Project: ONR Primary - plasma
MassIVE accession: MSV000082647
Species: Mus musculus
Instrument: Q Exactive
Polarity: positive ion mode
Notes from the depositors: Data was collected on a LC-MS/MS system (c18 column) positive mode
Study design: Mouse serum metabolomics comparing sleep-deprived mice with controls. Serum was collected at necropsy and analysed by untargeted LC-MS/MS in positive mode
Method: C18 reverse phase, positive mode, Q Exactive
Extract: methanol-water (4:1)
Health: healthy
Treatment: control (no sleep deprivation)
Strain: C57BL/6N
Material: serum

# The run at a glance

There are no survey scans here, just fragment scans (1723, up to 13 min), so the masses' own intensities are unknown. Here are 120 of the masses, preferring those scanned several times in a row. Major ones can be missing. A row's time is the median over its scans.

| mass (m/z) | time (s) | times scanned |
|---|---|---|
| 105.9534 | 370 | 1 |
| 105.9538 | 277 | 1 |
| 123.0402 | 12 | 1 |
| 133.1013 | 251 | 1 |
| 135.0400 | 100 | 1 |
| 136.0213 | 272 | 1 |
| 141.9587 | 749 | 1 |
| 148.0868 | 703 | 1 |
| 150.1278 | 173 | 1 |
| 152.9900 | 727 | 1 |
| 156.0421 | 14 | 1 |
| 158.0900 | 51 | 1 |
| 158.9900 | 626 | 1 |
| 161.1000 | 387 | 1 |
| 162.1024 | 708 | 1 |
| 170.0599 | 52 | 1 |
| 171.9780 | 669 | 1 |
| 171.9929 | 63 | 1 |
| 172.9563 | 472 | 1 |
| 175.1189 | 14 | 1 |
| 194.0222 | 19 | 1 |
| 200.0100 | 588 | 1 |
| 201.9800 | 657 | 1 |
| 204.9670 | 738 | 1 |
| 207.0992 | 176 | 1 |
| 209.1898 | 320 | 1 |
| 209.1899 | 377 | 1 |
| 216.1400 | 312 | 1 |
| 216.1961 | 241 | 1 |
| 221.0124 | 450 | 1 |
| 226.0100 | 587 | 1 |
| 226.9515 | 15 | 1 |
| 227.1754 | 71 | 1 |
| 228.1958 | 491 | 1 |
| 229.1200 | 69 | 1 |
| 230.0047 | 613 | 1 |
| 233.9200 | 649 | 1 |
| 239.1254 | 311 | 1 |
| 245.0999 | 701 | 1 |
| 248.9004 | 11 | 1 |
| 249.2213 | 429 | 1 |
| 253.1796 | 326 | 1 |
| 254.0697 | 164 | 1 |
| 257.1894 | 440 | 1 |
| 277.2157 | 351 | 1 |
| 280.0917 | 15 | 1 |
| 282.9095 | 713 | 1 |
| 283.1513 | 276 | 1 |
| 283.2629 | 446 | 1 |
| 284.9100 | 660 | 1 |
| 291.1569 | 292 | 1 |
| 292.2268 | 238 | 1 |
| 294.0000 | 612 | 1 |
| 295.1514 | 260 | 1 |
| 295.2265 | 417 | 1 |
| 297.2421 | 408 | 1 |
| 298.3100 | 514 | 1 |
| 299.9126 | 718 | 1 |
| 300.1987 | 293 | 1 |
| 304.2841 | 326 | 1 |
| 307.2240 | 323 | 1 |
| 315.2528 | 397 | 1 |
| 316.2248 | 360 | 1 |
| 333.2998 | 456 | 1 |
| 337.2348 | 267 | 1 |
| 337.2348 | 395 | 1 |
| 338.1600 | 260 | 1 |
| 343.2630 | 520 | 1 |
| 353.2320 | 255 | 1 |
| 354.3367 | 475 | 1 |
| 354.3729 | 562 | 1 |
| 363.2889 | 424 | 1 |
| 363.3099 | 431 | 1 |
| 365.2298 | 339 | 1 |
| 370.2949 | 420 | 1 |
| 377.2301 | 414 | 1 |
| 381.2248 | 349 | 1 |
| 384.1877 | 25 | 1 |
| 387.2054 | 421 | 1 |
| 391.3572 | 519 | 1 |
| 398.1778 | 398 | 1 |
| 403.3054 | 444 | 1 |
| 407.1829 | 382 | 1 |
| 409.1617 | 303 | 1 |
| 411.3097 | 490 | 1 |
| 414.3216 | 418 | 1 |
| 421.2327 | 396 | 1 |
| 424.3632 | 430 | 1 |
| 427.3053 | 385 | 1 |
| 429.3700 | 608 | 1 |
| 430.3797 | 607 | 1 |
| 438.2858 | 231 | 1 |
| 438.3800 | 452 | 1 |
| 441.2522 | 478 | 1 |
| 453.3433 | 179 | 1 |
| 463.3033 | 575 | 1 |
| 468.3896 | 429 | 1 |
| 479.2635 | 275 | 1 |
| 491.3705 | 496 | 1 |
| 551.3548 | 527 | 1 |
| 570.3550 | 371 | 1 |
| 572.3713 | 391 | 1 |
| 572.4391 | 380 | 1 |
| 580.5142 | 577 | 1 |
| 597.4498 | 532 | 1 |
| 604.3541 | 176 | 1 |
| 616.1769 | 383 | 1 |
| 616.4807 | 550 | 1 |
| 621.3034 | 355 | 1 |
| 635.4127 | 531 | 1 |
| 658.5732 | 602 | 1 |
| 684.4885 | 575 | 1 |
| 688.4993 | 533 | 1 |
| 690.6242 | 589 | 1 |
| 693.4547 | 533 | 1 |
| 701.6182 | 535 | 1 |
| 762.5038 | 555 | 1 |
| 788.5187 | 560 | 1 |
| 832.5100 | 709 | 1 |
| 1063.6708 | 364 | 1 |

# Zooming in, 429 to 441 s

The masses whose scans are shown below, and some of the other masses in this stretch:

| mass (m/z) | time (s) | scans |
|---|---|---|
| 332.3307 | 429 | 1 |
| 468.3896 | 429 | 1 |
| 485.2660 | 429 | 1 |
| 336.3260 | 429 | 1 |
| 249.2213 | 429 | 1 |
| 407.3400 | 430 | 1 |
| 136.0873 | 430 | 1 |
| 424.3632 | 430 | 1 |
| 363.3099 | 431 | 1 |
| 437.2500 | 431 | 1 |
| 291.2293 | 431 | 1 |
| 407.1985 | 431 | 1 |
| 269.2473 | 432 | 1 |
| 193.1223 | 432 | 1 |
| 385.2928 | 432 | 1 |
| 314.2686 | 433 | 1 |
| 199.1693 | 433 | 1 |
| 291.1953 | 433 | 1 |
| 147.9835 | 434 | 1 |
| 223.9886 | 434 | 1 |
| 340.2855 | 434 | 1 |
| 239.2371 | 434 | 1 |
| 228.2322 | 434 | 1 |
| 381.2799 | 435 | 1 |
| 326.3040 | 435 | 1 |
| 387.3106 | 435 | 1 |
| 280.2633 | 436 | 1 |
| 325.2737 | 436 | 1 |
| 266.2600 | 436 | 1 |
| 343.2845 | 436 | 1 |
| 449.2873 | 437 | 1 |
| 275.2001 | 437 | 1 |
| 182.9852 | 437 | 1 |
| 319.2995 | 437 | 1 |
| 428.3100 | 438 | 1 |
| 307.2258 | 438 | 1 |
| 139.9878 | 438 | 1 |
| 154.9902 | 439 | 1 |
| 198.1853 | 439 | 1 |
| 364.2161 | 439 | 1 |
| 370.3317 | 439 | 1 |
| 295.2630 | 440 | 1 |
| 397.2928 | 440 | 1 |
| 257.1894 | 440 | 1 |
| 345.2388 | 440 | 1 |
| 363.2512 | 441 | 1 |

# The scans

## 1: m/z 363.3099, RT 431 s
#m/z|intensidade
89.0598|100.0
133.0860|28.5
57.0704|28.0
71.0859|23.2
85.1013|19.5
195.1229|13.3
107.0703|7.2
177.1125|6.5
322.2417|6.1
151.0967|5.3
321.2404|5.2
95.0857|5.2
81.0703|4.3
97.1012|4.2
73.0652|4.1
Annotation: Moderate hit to 3,6,9,12-Tetraoxatetracosan-1-ol, CCCCCCCCCCCCOCCOCCOCCOCCO; C20H42O5 as [M+H]+. The formula is firmer than the structure. The spectrum does not place double bonds or branches.
Annotated peaks: m/z 57.0704 C4H9+; m/z 71.0859 C5H11+; m/z 73.0652 C4H9O+; m/z 85.1013 C6H13+; m/z 97.1012 C7H13+; m/z 107.0703 C4H11O3+; m/z 151.0967 C6H15O4+; m/z 195.1229 C8H19O5+

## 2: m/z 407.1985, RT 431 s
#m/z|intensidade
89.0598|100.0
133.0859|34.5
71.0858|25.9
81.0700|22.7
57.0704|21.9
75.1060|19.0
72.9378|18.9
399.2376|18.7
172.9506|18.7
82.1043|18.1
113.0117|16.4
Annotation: Low-mass fragments fit 133.0859 C6H13O3+, 89.0598 C4H9O2+, 81.0700 C6H9+, 71.0858 C5H11+, 57.0704 C4H9+.

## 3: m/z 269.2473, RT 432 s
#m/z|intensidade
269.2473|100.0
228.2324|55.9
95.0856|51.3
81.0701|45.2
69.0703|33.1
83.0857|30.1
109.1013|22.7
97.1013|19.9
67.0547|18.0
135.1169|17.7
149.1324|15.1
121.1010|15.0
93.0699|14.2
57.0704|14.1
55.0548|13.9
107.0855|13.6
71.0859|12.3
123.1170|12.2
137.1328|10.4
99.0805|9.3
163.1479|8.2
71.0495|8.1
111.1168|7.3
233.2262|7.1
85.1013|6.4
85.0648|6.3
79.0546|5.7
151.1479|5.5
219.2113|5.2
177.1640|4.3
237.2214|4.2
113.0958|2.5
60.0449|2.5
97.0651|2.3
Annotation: Composition C17H33O2+; not identified further.
Annotated peaks: m/z 55.0548 C4H7+; m/z 57.0704 C4H9+; m/z 67.0547 C5H7+; m/z 69.0703 C5H9+; m/z 71.0495 C4H7O+; m/z 71.0859 C5H11+; m/z 79.0546 C6H7+; m/z 81.0701 C6H9+; m/z 83.0857 C6H11+; m/z 85.0648 C5H9O+; m/z 85.1013 C6H13+; m/z 93.0699 C7H9+; m/z 95.0856 C7H11+; m/z 97.0651 C6H9O+; m/z 97.1013 C7H13+; m/z 99.0805 C6H11O+; m/z 107.0855 C8H11+; m/z 109.1013 C8H13+; m/z 111.1168 C8H15+; m/z 113.0958 C7H13O+; m/z 121.1010 C9H13+; m/z 123.1170 C9H15+; m/z 135.1169 C10H15+; m/z 137.1328 C10H17+; m/z 151.1479 C11H19+; m/z 219.2113 C16H27+; m/z 233.2262 C17H29+; m/z 237.2214 C16H29O+; m/z 269.2473 C17H33O2+ (precursor)

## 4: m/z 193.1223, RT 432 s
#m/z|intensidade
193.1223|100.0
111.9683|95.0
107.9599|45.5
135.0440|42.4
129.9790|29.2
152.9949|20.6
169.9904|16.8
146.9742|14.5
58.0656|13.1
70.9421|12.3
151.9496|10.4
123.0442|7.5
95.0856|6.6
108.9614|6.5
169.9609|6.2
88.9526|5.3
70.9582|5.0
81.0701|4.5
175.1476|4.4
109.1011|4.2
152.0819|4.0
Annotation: Best ion formula, uncertain: C12H17O2+. This spectrum alone may not be enough to confirm it. Some main peaks are unassigned, so the spectrum may be mixed.

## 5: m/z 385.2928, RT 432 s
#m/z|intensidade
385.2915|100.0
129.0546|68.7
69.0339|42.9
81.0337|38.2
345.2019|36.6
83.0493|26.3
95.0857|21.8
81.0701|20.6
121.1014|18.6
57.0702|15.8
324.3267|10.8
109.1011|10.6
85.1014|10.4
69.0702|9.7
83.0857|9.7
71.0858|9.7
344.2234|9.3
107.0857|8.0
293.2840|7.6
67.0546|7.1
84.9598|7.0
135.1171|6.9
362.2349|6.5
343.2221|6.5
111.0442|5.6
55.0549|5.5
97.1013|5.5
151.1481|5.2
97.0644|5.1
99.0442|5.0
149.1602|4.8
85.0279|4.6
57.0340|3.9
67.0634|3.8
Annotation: Comes out with scan 1, and the two masses fit one molecule, C20H42O5, as [M+H]+ there and [M+Na]+ here. Without that clue: Low-mass fragments fit 151.1481 C11H19+, 135.1171 C10H15+, 129.0546 C6H9O3+, 121.1014 C9H13+, 111.0442 C6H7O2+, 109.1011 C8H13+, 107.0857 C8H11+, 99.0442 C5H7O2+, 97.1013 C7H13+, 95.0857 C7H11+, 85.1014 C6H13+, 85.0279 C4H5O2+, 83.0857 C6H11+, 83.0493 C5H7O+, 81.0701 C6H9+, 81.0337 C5H5O+, 71.0858 C5H11+, 69.0702 C5H9+, 69.0339 C4H5O+, 67.0546 C5H7+, 57.0702 C4H9+, 57.0340 C3H5O+.

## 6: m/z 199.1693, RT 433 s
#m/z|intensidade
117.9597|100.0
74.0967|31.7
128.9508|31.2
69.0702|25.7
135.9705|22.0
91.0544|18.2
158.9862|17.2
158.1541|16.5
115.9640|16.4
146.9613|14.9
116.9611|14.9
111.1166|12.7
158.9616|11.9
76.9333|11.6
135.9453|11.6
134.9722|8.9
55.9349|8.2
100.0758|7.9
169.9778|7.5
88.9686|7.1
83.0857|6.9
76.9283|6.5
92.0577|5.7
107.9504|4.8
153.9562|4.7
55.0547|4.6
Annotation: Likely formula C12H22O2 ([M+H]+, ion C12H23O2+). Some main peaks are unassigned, so the spectrum may be mixed.

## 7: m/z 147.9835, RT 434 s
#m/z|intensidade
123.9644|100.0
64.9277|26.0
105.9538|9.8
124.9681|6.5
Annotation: Likely inorganic or metal-containing ion.

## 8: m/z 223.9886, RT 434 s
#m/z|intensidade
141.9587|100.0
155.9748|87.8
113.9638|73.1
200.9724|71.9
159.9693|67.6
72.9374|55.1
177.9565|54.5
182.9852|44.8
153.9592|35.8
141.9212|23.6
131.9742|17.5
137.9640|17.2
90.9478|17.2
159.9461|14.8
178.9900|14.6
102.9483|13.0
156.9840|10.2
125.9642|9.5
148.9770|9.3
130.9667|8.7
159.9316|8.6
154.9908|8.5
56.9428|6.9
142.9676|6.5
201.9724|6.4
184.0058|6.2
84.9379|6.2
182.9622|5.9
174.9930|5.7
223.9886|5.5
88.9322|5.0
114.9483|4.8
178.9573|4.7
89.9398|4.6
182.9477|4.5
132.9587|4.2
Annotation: Likely inorganic or metal-containing ion.

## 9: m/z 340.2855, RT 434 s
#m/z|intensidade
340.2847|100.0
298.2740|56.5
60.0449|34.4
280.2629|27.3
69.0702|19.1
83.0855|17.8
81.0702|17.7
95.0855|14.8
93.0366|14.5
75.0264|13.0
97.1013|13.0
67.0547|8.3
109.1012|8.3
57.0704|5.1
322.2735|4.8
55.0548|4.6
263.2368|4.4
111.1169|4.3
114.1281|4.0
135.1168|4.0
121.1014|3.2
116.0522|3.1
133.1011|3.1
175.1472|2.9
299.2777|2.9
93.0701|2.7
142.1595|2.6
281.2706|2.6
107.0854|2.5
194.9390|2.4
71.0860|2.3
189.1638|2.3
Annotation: Likely formula C20H37NO3 ([M+H]+, ion C20H38NO3+). Class: Fatty Acyls.
Annotated peaks: m/z 55.0548 C4H7+; m/z 57.0704 C4H9+; m/z 60.0449 C2H6NO+; m/z 67.0547 C5H7+; m/z 69.0702 C5H9+; m/z 71.0860 C5H11+; m/z 81.0702 C6H9+; m/z 83.0855 C6H11+; m/z 93.0701 C7H9+; m/z 95.0855 C7H11+; m/z 97.1013 C7H13+; m/z 107.0854 C8H11+; m/z 109.1012 C8H13+; m/z 111.1169 C8H15+; m/z 114.1281 C7H16N+; m/z 121.1014 C9H13+; m/z 133.1011 C10H13+; m/z 135.1168 C10H15+; m/z 142.1595 C9H20N+; m/z 175.1472 C13H19+; m/z 263.2368 C18H31O+; m/z 280.2629 C18H34NO+; m/z 298.2740 C18H36NO2+; m/z 322.2735 C20H36NO2+; m/z 340.2847 C20H38NO3+ (precursor)

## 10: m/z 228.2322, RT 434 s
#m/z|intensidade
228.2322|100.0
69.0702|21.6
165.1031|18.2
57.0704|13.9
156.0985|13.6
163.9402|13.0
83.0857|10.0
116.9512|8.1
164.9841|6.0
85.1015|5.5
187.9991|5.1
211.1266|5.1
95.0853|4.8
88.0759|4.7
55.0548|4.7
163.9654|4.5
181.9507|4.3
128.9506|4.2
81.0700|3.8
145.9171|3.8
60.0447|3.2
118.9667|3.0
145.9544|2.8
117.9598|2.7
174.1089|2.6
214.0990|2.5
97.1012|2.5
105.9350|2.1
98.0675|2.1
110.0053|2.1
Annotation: Likely formula C14H29NO ([M+H]+, ion C14H30NO+).

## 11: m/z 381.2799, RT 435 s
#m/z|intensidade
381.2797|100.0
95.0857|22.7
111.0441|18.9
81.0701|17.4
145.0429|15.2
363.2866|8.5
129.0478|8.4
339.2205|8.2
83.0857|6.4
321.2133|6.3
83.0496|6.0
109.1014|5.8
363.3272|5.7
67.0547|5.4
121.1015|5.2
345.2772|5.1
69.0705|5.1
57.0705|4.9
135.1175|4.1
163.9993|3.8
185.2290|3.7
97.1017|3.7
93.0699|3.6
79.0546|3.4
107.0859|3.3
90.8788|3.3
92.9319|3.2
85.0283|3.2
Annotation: Low-mass fragments fit 135.1175 C10H15+, 121.1015 C9H13+, 111.0441 C6H7O2+, 109.1014 C8H13+, 107.0859 C8H11+, 97.1017 C7H13+, 95.0857 C7H11+, 93.0699 C7H9+, 85.0283 C4H5O2+, 83.0857 C6H11+, 83.0496 C5H7O+, 81.0701 C6H9+, 79.0546 C6H7+, 69.0705 C5H9+, 67.0547 C5H7+, 57.0705 C4H9+. Ranked ion formulas (unconfirmed): C26H37O2+, score 0.20.

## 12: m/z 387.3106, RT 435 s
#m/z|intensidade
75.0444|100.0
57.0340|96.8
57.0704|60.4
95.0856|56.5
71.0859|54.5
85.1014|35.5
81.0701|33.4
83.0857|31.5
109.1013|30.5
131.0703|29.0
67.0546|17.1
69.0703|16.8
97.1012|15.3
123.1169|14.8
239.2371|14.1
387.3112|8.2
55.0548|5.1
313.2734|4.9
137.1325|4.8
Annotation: Likely formula C22H42O5 ([M+H]+, ion C22H43O5+). Class: Glycerolipids.
Annotated peaks: m/z 55.0548 C4H7+; m/z 57.0340 C3H5O+; m/z 57.0704 C4H9+; m/z 67.0546 C5H7+; m/z 69.0703 C5H9+; m/z 71.0859 C5H11+; m/z 75.0444 C3H7O2+; m/z 81.0701 C6H9+; m/z 83.0857 C6H11+; m/z 85.1014 C6H13+; m/z 95.0856 C7H11+; m/z 97.1012 C7H13+; m/z 109.1013 C8H13+; m/z 123.1169 C9H15+; m/z 131.0703 C6H11O3+; m/z 137.1325 C10H17+; m/z 239.2371 C16H31O+; m/z 313.2734 C19H37O3+; m/z 387.3112 C22H43O5+ (precursor)

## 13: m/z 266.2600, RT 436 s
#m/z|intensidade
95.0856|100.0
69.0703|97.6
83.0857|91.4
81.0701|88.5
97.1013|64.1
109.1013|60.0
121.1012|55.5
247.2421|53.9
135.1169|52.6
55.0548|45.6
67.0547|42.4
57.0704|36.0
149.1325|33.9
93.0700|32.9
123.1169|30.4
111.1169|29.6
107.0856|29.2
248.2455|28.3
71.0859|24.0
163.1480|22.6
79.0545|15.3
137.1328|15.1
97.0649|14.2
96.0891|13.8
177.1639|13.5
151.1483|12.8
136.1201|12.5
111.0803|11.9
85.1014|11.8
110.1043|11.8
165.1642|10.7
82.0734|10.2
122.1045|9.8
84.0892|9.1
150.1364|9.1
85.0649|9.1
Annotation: Low-mass fragments fit 165.1642 C12H21+, 163.1480 C12H19+, 151.1483 C11H19+, 149.1325 C11H17+, 137.1328 C10H17+, 135.1169 C10H15+, 123.1169 C9H15+, 121.1012 C9H13+, 111.1169 C8H15+, 109.1013 C8H13+, 107.0856 C8H11+, 97.1013 C7H13+, 95.0856 C7H11+, 93.0700 C7H9+, 85.1014 C6H13+, 83.0857 C6H11+, 81.0701 C6H9+, 79.0545 C6H7+, 71.0859 C5H11+, 69.0703 C5H9+, 67.0547 C5H7+, 57.0704 C4H9+, 55.0548 C4H7+. Ranked ion formulas (unconfirmed): C16H32N3+, score 0.44.

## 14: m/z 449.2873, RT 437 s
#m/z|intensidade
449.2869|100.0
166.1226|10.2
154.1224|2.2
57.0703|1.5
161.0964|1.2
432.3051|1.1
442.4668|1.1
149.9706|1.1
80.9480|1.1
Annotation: Composition C24H42NaO6+; not identified further. Another ion of the same compound would help confirm this.

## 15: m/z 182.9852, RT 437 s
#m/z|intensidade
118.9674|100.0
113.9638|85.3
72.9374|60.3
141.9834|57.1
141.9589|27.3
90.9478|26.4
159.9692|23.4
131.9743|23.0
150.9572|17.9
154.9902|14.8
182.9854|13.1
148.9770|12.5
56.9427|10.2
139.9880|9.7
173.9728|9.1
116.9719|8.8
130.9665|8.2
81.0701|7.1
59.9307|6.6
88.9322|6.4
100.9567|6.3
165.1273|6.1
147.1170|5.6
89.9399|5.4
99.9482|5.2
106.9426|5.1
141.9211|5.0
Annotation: Likely inorganic or metal-containing ion.

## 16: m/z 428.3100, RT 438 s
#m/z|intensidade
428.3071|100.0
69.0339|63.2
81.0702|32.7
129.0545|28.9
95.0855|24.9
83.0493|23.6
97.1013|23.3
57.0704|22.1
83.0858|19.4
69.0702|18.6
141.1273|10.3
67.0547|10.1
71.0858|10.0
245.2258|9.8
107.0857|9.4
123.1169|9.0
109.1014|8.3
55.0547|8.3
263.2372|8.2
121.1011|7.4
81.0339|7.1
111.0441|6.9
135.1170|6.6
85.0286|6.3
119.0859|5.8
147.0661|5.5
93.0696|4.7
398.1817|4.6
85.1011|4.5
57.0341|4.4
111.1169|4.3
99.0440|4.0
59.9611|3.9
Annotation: Low-mass fragments fit 141.1273 C9H17O+, 135.1170 C10H15+, 129.0545 C6H9O3+, 123.1169 C9H15+, 121.1011 C9H13+, 119.0859 C9H11+, 111.1169 C8H15+, 111.0441 C6H7O2+, 109.1014 C8H13+, 107.0857 C8H11+, 99.0440 C5H7O2+, 97.1013 C7H13+, 95.0855 C7H11+, 93.0696 C7H9+, 85.1011 C6H13+, 85.0286 C4H5O2+, 83.0858 C6H11+, 83.0493 C5H7O+, 81.0702 C6H9+, 81.0339 C5H5O+, 71.0858 C5H11+, 69.0702 C5H9+, 69.0339 C4H5O+, 67.0547 C5H7+, 57.0704 C4H9+, 57.0341 C3H5O+, 55.0547 C4H7+.

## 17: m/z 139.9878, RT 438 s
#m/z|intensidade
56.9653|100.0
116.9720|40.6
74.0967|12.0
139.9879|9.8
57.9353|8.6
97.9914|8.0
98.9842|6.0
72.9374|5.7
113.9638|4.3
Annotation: Likely inorganic or metal-containing ion.

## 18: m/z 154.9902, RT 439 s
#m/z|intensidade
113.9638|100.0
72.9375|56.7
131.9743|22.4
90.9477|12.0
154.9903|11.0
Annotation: Likely inorganic or metal-containing ion.

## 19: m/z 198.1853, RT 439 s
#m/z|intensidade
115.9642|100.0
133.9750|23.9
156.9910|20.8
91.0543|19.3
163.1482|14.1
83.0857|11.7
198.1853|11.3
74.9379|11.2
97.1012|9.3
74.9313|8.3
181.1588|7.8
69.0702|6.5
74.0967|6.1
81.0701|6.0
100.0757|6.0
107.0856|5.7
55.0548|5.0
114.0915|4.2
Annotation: Composition C12H24NO+; not identified further. Some main peaks are unassigned, so the spectrum may be mixed.

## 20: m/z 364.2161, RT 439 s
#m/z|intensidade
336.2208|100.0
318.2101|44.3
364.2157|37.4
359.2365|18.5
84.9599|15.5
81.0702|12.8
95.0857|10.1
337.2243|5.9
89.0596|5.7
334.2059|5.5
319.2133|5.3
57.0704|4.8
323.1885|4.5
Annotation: Neutral losses: CO to 336.2208, CH2O2 to 318.2101. Low-mass fragments fit 95.0857 C7H11+, 89.0596 C4H9O2+, 81.0702 C6H9+. Ranked ion formulas (unconfirmed): C17H34NO5S+, score 0.49.

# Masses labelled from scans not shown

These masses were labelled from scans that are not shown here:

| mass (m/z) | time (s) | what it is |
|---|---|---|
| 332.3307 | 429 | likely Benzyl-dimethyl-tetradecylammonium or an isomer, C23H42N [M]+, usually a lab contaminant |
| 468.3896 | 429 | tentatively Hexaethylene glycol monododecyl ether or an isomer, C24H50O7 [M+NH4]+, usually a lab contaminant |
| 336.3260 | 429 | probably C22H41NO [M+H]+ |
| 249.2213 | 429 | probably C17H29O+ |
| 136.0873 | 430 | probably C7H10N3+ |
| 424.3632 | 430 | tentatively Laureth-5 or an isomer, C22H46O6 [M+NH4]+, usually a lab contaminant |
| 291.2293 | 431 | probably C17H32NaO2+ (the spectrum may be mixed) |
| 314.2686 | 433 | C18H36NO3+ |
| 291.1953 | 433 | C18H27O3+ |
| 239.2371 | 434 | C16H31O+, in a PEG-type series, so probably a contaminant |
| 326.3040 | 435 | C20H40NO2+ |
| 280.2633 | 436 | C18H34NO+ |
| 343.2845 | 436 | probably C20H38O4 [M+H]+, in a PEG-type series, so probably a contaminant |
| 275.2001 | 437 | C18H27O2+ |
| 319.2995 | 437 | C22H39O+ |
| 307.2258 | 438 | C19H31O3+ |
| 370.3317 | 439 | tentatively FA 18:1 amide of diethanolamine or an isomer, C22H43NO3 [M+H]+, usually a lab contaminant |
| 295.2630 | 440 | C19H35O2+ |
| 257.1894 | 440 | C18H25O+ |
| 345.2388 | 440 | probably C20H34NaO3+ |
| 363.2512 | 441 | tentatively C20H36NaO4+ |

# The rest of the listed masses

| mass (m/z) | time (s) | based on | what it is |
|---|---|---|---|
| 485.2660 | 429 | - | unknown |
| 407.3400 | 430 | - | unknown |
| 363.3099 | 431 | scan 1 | tentatively 3,6,9,12-Tetraoxatetracosan-1-ol or an isomer, C20H42O5 [M+H]+, usually a lab contaminant |
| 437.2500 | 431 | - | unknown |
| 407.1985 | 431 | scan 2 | unknown |
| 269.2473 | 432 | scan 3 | C17H33O2+ |
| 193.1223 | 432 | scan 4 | tentatively C12H17O2+ (the spectrum may be mixed) |
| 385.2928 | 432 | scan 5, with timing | probably [M+Na]+ of the molecule that gives 363.3099 (tentatively 3,6,9,12-Tetraoxatetracosan-1-ol or an isomer), usually a lab contaminant |
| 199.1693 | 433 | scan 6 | probably C12H22O2 [M+H]+ (the spectrum may be mixed) |
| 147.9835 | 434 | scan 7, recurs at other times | probably an inorganic or metal-containing ion (perhaps background, or a peak's tail) |
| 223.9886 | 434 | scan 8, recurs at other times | probably an inorganic or metal-containing ion (perhaps background, or a peak's tail) |
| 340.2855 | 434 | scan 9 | probably C20H37NO3 [M+H]+ |
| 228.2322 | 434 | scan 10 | probably C14H29NO [M+H]+ |
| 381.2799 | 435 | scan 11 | unknown |
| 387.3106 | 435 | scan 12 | probably C22H42O5 [M+H]+, in a PEG-type series, so probably a contaminant |
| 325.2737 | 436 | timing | probably [M+H-H2O]+ of the molecule that gives 343.2845 (C20H38O4), in a PEG-type series, so probably a contaminant |
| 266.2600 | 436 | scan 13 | unknown |
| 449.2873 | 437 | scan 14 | probably C24H42NaO6+ |
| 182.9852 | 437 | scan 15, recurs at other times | probably an inorganic or metal-containing ion (perhaps background, or a peak's tail) |
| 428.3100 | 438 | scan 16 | unknown |
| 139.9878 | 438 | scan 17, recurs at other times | probably an inorganic or metal-containing ion (perhaps background, or a peak's tail) |
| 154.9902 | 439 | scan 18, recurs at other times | probably an inorganic or metal-containing ion (perhaps background, or a peak's tail) |
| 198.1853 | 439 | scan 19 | probably C12H24NO+ (the spectrum may be mixed) |
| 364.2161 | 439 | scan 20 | unknown |
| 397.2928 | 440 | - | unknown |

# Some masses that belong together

- At 431 s, 2 masses probably come from one molecule, tentatively 3,6,9,12-Tetraoxatetracosan-1-ol or an isomer (C20H42O5), usually a lab contaminant: 363.3099 [M+H]+ and 385.2928 [M+Na]+.
- At 436 s, 2 masses probably come from one molecule, C20H38O4, in a PEG-type series, so probably a contaminant: 343.2845 [M+H]+ and 325.2737 [M+H-H2O]+.